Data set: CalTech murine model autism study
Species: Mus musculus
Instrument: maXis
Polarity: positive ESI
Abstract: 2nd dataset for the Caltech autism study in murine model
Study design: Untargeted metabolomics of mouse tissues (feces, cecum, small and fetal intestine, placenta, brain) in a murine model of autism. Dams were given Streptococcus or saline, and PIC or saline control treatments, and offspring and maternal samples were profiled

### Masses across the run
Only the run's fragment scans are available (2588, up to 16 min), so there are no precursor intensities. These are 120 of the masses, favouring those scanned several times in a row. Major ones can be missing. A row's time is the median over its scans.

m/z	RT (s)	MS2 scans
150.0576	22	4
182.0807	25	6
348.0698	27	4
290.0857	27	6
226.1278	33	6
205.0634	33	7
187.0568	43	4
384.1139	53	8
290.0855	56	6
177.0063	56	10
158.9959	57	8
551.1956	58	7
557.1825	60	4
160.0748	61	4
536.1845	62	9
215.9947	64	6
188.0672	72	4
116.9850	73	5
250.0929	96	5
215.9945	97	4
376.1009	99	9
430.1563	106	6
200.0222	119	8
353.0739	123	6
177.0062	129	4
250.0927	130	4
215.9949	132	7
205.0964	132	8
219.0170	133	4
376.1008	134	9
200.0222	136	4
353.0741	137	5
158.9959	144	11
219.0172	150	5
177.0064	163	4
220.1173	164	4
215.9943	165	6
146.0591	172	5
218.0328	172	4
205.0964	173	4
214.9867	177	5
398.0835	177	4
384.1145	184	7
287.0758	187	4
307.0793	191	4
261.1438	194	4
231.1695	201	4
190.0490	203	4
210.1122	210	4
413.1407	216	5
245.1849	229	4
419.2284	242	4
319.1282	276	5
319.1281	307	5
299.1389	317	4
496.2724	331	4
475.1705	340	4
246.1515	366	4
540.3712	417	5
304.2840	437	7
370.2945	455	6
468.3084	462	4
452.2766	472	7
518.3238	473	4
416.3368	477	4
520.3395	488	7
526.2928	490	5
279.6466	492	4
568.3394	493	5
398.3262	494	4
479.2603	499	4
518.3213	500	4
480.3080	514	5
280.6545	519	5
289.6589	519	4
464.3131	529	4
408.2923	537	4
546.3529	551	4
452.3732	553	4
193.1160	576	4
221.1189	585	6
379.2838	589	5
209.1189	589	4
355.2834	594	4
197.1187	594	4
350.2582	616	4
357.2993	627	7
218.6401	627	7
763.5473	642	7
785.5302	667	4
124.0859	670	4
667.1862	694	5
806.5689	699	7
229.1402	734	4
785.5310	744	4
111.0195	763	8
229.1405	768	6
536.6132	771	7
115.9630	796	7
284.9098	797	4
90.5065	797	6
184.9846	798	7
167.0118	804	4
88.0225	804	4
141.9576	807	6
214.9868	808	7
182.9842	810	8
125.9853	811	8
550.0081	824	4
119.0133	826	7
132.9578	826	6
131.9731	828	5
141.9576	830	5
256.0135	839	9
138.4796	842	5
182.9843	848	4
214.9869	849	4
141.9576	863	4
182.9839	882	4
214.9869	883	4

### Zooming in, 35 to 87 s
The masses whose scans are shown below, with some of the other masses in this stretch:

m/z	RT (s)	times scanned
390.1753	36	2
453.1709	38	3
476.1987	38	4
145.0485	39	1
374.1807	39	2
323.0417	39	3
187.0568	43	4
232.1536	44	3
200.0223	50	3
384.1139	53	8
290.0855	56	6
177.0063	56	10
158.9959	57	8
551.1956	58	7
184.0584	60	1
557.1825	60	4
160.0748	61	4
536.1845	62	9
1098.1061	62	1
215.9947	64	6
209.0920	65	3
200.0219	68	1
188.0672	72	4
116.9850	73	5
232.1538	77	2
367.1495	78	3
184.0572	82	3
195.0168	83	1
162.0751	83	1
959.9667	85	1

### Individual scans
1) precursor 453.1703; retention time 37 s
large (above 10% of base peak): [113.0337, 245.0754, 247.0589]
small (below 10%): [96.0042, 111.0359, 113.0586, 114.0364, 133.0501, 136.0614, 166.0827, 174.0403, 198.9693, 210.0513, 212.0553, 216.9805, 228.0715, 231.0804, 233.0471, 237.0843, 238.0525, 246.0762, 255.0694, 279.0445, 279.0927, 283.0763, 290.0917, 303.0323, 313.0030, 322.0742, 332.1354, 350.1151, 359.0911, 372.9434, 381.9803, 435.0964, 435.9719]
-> By mass alone: 133.0501 C6H5N4+, 113.0337 C4H5N2O2+.

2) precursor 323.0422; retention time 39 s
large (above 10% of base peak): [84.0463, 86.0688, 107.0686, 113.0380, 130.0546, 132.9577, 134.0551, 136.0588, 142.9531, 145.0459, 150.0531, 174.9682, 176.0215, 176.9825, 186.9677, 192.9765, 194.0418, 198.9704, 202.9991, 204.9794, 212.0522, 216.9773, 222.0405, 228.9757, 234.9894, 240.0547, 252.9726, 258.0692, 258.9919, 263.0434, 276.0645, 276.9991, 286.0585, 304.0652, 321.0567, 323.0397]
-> Precursor loses C2H6O to 276.9991. By mass alone: 113.0380 C9H5+.

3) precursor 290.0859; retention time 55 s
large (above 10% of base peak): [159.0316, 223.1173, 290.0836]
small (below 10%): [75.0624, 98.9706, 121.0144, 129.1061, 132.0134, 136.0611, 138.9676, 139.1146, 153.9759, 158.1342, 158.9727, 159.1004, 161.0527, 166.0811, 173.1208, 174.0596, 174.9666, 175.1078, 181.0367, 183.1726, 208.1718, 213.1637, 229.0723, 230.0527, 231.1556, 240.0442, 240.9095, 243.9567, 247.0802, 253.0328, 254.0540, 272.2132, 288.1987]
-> Ion formula probably C10H13N5NaO4+. Another ion of the same compound would help confirm this.

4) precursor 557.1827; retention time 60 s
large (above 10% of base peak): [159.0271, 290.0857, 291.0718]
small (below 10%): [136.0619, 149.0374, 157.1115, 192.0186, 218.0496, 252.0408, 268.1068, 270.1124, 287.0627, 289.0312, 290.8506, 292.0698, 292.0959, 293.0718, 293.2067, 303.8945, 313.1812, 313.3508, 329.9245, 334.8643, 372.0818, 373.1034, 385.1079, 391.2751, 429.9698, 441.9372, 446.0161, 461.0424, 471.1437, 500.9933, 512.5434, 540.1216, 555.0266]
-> No annotation.

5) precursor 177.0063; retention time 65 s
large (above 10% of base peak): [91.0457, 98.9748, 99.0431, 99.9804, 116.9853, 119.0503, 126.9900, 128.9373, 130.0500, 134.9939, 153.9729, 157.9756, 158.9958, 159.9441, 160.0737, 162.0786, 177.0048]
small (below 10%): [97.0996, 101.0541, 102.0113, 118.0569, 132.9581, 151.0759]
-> Reads as inorganic or metal-containing ion. Confidence 0.80.

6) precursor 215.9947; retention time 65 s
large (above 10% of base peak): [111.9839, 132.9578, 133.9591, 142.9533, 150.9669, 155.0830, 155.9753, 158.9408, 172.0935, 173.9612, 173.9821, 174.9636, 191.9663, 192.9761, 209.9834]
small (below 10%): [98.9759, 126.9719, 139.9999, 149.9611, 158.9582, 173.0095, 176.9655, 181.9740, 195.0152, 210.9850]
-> Reads as inorganic or metal-containing ion. Confidence 0.80.

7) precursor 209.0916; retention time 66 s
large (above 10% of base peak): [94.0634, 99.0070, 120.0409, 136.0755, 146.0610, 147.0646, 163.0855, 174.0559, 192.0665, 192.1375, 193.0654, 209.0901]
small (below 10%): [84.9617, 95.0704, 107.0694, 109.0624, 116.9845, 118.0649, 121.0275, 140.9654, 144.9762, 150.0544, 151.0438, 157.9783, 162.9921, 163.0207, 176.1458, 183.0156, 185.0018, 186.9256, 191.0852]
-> Ion formula C10H13N2O3+; adduct and structure open. This scan alone may not settle the call.

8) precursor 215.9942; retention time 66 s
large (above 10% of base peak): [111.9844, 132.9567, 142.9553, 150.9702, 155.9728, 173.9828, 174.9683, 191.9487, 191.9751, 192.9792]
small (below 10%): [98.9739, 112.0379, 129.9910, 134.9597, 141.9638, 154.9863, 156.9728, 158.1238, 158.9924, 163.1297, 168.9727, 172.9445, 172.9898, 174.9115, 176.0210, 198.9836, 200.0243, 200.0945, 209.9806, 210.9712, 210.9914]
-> Reads as inorganic or metal-containing ion. Confidence 0.80.

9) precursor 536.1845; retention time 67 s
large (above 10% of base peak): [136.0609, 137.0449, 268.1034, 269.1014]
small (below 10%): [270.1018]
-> By mass alone: 137.0449 C5H5N4O+, 136.0609 C5H6N5+. Often a marker: 136.0609 (protonated adenine); isomers are possible.

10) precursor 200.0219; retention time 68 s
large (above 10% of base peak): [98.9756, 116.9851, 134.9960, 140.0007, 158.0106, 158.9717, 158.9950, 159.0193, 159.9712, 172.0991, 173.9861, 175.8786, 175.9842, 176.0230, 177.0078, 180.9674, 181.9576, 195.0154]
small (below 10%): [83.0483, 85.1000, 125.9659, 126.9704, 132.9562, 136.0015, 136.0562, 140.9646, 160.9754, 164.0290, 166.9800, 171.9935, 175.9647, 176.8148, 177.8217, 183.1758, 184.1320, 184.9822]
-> Reads as calcium adduct ion (CaC6H10NO4+). Confidence 0.97.

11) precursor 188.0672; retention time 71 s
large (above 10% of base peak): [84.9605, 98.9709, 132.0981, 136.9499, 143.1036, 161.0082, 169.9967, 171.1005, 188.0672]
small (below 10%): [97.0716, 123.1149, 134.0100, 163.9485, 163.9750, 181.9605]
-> Ion formula probably C9H11NNaO2+. Another ion of the same compound would help confirm this.

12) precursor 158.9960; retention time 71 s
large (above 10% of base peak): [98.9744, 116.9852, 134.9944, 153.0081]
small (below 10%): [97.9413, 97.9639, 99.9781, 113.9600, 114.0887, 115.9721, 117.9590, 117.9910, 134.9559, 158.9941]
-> Reads as inorganic or metal-containing ion. Confidence 0.80.

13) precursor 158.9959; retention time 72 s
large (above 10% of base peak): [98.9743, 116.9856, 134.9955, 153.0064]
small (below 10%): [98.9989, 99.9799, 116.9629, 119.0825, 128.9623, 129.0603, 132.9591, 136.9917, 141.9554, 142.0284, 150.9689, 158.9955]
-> Reads as inorganic or metal-containing ion. Confidence 0.80.

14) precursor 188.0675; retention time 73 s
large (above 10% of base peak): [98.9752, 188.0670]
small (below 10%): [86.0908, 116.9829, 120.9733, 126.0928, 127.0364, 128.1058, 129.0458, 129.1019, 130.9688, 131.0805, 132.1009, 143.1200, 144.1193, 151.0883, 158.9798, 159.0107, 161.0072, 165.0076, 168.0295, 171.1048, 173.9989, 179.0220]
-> No annotation.

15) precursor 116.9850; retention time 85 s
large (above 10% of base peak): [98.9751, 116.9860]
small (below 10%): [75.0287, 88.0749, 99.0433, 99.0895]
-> Precursor loses H2O to 98.9751.

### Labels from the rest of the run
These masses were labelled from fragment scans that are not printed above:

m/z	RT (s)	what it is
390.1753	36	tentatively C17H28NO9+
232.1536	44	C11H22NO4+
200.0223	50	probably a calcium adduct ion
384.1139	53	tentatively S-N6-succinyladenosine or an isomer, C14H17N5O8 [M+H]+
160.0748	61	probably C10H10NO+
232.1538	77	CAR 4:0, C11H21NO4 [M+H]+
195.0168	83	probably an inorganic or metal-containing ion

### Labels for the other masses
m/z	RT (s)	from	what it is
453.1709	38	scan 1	not assigned
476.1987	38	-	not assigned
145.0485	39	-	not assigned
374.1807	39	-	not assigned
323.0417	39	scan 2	not assigned
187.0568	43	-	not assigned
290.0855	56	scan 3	tentatively C10H13N5NaO4+
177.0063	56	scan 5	probably an inorganic or metal-containing ion
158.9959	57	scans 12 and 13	probably an inorganic or metal-containing ion
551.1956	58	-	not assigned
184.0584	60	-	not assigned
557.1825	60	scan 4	not assigned
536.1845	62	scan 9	not assigned
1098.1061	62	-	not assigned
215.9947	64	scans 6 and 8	probably an inorganic or metal-containing ion
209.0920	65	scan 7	probably C10H13N2O3+
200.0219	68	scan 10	probably a calcium adduct ion
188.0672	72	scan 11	tentatively C9H11NNaO2+
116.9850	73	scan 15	not assigned
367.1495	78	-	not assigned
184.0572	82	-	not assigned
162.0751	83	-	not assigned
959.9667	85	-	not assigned